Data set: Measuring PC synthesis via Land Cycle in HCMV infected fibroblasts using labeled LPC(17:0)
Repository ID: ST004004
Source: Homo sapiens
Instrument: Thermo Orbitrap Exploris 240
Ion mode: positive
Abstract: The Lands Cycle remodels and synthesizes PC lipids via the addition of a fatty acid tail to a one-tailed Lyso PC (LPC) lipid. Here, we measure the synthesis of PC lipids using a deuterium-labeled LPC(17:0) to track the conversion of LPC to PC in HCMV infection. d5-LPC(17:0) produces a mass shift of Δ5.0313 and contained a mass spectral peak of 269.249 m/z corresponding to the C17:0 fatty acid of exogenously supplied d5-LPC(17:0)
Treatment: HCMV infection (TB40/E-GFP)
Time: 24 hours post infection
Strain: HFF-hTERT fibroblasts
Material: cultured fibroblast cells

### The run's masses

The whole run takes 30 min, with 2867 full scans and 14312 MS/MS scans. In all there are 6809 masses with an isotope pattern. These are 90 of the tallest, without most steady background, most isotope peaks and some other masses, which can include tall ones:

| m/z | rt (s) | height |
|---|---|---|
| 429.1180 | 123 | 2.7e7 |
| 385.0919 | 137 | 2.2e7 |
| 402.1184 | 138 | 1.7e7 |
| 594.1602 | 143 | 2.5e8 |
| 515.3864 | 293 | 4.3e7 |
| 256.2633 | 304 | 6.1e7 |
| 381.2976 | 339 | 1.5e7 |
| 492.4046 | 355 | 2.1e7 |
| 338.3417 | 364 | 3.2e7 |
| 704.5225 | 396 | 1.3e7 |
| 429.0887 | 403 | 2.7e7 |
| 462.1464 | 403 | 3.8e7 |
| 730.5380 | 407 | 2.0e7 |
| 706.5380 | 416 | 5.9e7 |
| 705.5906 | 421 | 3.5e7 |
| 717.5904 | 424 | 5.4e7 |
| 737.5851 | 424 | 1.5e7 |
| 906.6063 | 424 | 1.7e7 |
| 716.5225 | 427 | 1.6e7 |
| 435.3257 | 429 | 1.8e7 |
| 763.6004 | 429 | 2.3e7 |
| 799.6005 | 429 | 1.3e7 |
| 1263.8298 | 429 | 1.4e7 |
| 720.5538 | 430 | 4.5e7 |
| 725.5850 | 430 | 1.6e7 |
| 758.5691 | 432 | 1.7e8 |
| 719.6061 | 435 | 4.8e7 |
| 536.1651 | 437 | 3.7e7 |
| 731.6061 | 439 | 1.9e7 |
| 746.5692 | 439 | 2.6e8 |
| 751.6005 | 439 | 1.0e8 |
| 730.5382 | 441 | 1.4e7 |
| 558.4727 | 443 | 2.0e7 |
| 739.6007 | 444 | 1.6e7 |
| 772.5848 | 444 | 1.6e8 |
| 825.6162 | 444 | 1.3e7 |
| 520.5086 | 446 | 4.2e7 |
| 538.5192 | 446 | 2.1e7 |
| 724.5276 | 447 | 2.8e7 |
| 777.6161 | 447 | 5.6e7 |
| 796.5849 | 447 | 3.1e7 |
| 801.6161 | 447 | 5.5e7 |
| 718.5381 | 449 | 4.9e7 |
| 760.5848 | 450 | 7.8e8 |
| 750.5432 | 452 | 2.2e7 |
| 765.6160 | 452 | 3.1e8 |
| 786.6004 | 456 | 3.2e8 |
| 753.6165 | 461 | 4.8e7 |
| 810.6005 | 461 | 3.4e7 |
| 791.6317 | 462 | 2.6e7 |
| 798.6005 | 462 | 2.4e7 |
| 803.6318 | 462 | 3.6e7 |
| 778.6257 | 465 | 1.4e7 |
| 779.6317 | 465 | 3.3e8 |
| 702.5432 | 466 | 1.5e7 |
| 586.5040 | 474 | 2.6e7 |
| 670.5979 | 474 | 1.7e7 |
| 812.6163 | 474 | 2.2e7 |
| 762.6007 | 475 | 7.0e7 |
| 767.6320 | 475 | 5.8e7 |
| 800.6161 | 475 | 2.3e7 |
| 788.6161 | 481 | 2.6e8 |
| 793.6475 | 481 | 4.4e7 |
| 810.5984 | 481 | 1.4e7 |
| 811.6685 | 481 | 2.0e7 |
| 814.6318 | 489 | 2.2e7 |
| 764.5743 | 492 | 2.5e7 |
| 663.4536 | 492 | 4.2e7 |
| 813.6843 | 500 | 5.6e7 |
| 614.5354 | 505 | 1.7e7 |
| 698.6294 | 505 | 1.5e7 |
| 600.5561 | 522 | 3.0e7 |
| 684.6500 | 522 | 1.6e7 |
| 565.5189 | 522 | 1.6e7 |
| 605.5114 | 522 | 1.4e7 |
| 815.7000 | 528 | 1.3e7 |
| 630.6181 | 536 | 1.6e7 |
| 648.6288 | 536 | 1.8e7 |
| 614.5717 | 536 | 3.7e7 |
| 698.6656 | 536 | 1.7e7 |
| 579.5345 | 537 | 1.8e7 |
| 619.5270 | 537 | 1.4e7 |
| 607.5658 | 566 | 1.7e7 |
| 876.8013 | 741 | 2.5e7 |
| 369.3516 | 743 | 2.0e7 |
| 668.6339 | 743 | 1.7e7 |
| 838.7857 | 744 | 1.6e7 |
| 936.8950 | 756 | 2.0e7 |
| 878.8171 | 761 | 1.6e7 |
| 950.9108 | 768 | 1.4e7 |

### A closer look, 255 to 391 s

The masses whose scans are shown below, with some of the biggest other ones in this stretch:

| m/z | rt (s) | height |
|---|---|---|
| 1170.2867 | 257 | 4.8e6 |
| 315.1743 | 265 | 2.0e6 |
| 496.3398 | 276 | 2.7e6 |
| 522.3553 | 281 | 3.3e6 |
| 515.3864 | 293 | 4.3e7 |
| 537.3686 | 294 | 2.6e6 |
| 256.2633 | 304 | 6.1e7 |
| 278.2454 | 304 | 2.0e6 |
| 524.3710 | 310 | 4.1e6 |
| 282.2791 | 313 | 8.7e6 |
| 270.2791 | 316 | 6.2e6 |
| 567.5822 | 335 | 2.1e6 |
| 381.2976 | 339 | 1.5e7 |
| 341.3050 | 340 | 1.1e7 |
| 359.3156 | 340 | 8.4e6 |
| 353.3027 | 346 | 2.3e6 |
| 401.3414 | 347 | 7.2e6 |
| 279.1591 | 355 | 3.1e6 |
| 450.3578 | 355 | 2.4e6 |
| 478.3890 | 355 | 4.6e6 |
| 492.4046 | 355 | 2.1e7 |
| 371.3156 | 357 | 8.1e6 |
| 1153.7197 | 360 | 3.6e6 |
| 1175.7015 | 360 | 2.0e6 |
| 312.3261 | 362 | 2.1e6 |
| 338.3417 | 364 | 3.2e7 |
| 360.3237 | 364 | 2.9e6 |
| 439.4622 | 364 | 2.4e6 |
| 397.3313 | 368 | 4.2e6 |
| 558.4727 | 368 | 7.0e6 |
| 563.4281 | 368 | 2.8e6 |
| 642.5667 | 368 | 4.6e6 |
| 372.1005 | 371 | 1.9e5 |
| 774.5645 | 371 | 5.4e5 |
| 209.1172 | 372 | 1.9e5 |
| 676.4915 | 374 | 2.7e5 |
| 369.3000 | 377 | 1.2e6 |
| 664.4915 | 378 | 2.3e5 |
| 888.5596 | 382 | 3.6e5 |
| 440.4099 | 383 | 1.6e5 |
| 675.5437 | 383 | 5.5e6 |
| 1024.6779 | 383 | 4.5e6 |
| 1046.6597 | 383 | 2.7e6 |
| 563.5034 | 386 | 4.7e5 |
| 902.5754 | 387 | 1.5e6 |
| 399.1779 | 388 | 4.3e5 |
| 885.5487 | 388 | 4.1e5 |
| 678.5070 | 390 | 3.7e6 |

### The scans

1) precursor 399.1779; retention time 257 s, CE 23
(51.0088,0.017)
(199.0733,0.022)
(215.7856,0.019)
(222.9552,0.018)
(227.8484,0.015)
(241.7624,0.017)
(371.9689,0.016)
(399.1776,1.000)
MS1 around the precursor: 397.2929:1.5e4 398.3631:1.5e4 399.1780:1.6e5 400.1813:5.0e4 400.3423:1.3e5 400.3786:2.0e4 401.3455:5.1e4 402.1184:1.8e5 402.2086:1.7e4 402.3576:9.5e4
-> Ion formula probably C21H28NaO6+. A better scan would help confirm this.

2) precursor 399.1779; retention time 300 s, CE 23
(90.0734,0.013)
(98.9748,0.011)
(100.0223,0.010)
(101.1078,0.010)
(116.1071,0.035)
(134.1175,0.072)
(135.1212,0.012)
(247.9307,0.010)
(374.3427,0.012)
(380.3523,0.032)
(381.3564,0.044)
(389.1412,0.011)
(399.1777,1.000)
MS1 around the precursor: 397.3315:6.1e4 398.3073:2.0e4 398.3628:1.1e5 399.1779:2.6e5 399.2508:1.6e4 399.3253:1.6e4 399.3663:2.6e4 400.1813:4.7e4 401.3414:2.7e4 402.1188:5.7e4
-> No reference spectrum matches. No confident formula.

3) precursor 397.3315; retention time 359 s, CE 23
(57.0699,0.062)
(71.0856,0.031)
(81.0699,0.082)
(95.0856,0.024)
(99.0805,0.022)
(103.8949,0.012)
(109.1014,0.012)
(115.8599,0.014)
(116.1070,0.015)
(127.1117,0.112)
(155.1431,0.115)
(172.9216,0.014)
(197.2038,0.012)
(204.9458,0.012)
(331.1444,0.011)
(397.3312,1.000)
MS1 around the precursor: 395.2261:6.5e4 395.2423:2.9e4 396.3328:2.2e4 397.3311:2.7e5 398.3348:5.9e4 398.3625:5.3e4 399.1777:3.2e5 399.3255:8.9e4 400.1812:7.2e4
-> Ion formula C24H45O4+; adduct and structure open. May be an in-source fragment.
Peak assignments: 57.0699: C4H9+; 71.0856: C5H11+; 81.0699: C6H9+; 95.0856: C7H11+; 99.0805: C6H11O+; 109.1014: C8H13+; 127.1117: C8H15O+; 155.1431: C10H19O+; 397.3312: precursor

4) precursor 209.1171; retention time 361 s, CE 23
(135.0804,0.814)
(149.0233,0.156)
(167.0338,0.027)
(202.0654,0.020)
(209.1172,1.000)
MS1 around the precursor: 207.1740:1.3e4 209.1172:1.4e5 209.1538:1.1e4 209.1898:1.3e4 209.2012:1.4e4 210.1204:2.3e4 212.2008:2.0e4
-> Ion formula C12H17O3+; adduct and structure open.
Peak assignments: 135.0804: C9H11O+; 209.1172: precursor

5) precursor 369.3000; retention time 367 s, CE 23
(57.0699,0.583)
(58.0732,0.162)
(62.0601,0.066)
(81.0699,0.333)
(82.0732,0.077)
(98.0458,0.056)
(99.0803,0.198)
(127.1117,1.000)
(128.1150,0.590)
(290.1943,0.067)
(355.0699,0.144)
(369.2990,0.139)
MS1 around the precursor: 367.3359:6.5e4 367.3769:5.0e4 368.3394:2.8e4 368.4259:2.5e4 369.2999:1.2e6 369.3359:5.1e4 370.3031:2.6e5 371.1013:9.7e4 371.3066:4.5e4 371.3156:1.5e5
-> Ion formula C22H41O4+; adduct and structure open. Class: Fatty Acyls. May be an in-source fragment.
Peak assignments: 57.0699: C4H9+; 81.0699: C6H9+; 99.0803: C6H11O+; 127.1117: C8H15O+; 369.2990: precursor

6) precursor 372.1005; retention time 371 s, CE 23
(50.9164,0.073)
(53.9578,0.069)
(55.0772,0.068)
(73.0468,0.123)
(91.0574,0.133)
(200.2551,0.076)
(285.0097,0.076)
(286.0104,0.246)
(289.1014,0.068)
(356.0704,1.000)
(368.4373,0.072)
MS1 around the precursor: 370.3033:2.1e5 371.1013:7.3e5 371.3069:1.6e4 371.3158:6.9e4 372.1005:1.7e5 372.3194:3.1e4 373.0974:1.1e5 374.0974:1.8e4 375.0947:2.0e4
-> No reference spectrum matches. Formula candidates: C18H18N3O4S+ 0.09.

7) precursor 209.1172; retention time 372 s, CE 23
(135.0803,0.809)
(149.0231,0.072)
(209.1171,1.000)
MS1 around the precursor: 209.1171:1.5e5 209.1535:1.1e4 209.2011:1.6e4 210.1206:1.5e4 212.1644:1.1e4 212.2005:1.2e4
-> Ion formula C12H17O3+; adduct and structure open.
Peak assignments: 135.0803: C9H11O+; 209.1171: precursor

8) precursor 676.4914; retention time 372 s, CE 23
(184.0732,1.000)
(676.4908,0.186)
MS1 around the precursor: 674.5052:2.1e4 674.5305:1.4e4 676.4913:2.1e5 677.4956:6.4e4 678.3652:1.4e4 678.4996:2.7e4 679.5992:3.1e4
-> Fragments are those of a phosphatidylcholine. Mass fits PC 28:1, C36H70NO8P, as [M+H]+. Sum composition; the individual chains are not resolved.
Peak assignments: 184.0732: C5H15NO4P+; 676.4908: precursor

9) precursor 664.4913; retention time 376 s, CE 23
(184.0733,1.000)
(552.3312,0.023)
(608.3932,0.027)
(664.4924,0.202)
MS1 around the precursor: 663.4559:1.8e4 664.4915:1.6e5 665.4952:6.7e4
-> phosphatidylcholine; PC 27:0; C35H70NO8P; [M+H]+.
Peak assignments: 184.0733: C5H15NO4P+; 664.4924: precursor

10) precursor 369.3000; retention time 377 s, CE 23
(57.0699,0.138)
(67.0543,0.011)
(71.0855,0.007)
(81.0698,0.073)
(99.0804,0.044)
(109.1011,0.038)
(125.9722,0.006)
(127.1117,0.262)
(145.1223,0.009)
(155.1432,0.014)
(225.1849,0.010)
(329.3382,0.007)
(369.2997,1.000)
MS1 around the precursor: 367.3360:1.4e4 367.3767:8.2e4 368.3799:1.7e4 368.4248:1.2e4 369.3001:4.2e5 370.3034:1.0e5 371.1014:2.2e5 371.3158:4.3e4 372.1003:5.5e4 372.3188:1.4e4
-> Ion formula C22H41O4+; adduct and structure open. Class: Fatty Acyls. May be an in-source fragment.
Peak assignments: 57.0699: C4H9+; 67.0543: C5H7+; 81.0698: C6H9+; 99.0804: C6H11O+; 109.1011: C8H13+; 127.1117: C8H15O+; 155.1432: C10H19O+; 369.2997: precursor

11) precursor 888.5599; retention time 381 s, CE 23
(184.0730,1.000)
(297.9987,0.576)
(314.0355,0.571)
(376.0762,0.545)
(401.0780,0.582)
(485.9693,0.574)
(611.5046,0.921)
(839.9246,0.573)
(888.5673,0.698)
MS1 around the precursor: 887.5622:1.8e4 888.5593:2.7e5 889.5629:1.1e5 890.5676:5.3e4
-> Formula only (level 4): ion C46H83NO13P+; adduct uncertain.
Peak assignments: 184.0730: C5H15NO4P+; 401.0780: C20H18O7P+; 611.5046: C40H67O4+; 888.5673: precursor

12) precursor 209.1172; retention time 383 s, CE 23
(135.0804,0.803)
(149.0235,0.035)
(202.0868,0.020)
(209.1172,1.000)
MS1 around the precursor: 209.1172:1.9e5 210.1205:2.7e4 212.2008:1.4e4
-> Ion formula C12H17O3+; adduct and structure open.
Peak assignments: 135.0804: C9H11O+; 209.1172: precursor

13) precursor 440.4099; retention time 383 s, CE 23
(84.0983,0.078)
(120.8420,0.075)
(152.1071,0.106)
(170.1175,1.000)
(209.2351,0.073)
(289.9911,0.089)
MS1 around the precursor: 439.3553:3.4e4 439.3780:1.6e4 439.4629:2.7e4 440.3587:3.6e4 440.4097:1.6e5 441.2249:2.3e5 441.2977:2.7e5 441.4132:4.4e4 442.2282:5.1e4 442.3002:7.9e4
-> Ion formula probably C27H54NO3+.
Peak assignments: 152.1071: C9H14NO+; 170.1175: C9H16NO2+

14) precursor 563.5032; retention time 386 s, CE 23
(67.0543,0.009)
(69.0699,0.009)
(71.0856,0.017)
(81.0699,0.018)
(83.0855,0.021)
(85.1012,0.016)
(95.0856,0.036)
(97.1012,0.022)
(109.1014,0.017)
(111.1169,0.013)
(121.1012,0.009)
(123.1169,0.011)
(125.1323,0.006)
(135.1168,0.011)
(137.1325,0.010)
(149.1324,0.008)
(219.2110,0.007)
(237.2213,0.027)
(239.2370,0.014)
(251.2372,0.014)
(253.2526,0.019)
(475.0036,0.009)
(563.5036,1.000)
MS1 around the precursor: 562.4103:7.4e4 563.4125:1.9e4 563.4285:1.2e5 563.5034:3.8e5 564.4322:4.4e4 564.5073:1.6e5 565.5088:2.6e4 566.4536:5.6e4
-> Ion formula C36H67O4+; adduct and structure open. Class: Glycerolipids.
Peak assignments: 67.0543: C5H7+; 69.0699: C5H9+; 71.0856: C5H11+; 81.0699: C6H9+; 83.0855: C6H11+; 85.1012: C6H13+; 95.0856: C7H11+; 97.1012: C7H13+; 109.1014: C8H13+; 111.1169: C8H15+; 121.1012: C9H13+; 123.1169: C9H15+; 125.1323: C9H17+; 135.1168: C10H15+; 137.1325: C10H17+; 149.1324: C11H17+; 219.2110: C16H27+; 237.2213: C16H29O+; 239.2370: C16H31O+; 251.2372: C17H31O+; 253.2526: C17H33O+; 563.5036: precursor

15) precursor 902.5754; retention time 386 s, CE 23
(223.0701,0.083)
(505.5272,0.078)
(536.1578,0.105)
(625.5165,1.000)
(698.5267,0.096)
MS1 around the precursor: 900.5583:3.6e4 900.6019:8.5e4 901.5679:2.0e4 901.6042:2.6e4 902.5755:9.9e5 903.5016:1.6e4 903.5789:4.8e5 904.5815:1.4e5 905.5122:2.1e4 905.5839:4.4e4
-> Lipid: PI 38:5 (C47H81O13P, [M+NH4]+). Only the total of carbons and double bonds is known.
Peak assignments: 625.5165: C34H74O7P+

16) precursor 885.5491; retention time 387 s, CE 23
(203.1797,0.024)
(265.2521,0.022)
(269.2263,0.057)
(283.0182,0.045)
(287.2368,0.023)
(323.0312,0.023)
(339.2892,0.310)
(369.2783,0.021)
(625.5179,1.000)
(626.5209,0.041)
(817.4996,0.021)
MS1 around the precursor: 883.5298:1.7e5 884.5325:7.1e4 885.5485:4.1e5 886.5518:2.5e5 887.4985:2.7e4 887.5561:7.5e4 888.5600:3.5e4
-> Appears at about the same time as scan 15, and the two masses fit one molecule, C47H81O13P, as [M+NH4]+ there and [M+H]+ here. The ion is then C47H82O13P+.
Peak assignments: 269.2263: C20H29+; 339.2892: C21H39O3+

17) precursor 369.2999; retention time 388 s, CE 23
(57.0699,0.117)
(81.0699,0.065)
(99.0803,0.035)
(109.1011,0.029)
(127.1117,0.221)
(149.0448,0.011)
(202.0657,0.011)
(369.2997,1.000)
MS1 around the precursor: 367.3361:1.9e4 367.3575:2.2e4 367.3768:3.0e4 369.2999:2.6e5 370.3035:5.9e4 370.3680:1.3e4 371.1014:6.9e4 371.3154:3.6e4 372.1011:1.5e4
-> Ion formula C22H41O4+; adduct and structure open. Class: Fatty Acyls. May be an in-source fragment.
Peak assignments: 57.0699: C4H9+; 81.0699: C6H9+; 99.0803: C6H11O+; 109.1011: C8H13+; 127.1117: C8H15O+; 369.2997: precursor

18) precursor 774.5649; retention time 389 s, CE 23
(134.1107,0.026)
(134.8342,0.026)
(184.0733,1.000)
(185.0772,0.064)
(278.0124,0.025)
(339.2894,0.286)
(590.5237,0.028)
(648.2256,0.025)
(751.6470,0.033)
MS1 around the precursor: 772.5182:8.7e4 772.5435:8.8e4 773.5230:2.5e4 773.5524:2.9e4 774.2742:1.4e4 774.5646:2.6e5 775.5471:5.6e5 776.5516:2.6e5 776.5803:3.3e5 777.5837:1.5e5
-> Probably PC 34:2;O, C42H80NO9P, as [M+H]+.
Peak assignments: 184.0733: C5H15NO4P+; 339.2894: C21H39O3+

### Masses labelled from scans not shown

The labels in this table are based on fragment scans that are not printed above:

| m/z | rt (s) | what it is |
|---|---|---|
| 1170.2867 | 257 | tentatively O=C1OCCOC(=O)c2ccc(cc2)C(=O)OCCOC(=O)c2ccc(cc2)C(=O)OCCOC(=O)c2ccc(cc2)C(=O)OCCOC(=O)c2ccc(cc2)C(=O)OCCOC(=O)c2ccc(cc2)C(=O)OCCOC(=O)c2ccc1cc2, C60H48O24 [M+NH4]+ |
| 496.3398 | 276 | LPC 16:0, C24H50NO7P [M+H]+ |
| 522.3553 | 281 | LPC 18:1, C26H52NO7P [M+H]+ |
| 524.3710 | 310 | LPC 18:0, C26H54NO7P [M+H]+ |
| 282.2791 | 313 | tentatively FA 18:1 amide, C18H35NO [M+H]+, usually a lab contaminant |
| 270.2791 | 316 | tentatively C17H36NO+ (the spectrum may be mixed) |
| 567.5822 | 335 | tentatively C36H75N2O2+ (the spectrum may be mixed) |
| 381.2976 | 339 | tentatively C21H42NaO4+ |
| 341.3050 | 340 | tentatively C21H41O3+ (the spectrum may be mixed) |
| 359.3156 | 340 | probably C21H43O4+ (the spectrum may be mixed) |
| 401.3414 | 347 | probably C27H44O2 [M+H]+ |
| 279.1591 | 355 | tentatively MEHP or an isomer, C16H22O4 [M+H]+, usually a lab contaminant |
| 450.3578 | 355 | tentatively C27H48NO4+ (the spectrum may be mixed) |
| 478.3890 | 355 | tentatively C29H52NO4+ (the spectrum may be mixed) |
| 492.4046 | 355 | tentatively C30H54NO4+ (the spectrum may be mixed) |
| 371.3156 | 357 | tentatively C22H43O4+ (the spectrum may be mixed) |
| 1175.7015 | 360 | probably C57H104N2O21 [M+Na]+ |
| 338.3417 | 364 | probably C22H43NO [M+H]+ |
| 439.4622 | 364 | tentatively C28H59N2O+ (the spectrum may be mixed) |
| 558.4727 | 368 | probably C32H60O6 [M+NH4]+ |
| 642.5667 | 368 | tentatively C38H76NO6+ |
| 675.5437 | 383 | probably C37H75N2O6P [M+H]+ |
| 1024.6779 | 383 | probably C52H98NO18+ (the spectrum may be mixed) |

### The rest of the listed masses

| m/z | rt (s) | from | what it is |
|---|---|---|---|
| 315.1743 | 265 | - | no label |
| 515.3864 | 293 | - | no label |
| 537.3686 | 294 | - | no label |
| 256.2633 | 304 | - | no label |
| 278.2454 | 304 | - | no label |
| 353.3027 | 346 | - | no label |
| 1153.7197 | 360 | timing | probably [M+H]+ of the molecule that gives 1175.7015 (C57H104N2O21) |
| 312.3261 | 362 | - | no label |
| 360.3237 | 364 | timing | probably [M+Na]+ of the molecule that gives 338.3417 (C22H43NO) |
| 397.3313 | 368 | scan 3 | C24H45O4+ |
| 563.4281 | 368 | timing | probably [M+Na]+ of the molecule that gives 558.4727 (C32H60O6) |
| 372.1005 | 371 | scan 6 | no label |
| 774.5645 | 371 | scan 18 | likely PC 34:2;O, C42H80NO9P [M+H]+ |
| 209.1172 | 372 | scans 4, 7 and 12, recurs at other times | C12H17O3+ (perhaps background, or a peak's tail) |
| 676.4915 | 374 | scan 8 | PC 28:1, C36H70NO8P [M+H]+ |
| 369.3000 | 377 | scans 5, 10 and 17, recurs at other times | C22H41O4+ (perhaps background, or a peak's tail) |
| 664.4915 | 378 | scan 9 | PC 27:0, C35H70NO8P [M+H]+ |
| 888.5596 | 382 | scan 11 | C46H83NO13P+ |
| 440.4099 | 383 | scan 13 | tentatively C27H54NO3+ |
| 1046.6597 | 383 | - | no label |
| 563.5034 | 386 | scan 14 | C36H67O4+ |
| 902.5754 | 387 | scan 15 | PI 38:5, C47H81O13P [M+NH4]+ |
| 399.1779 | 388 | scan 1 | tentatively C21H28NaO6+ |
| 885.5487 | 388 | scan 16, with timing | probably [M+H]+ of the molecule that gives 902.5754 (PI 38:5) |
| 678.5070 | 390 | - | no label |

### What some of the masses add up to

- At 360 s, 2 masses probably come from one molecule, C57H104N2O21: 1175.7015 [M+Na]+ and 1153.7197 [M+H]+.
- At 364 s, 2 masses probably come from one molecule, C22H43NO: 338.3417 [M+H]+ and 360.3237 [M+Na]+.
- At 368 s, 2 masses probably come from one molecule, C32H60O6: 558.4727 [M+NH4]+ and 563.4281 [M+Na]+.
- At 387 s, 2 masses probably come from one molecule, PI 38:5 (C47H81O13P): 902.5754 [M+NH4]+ and 885.5487 [M+H]+.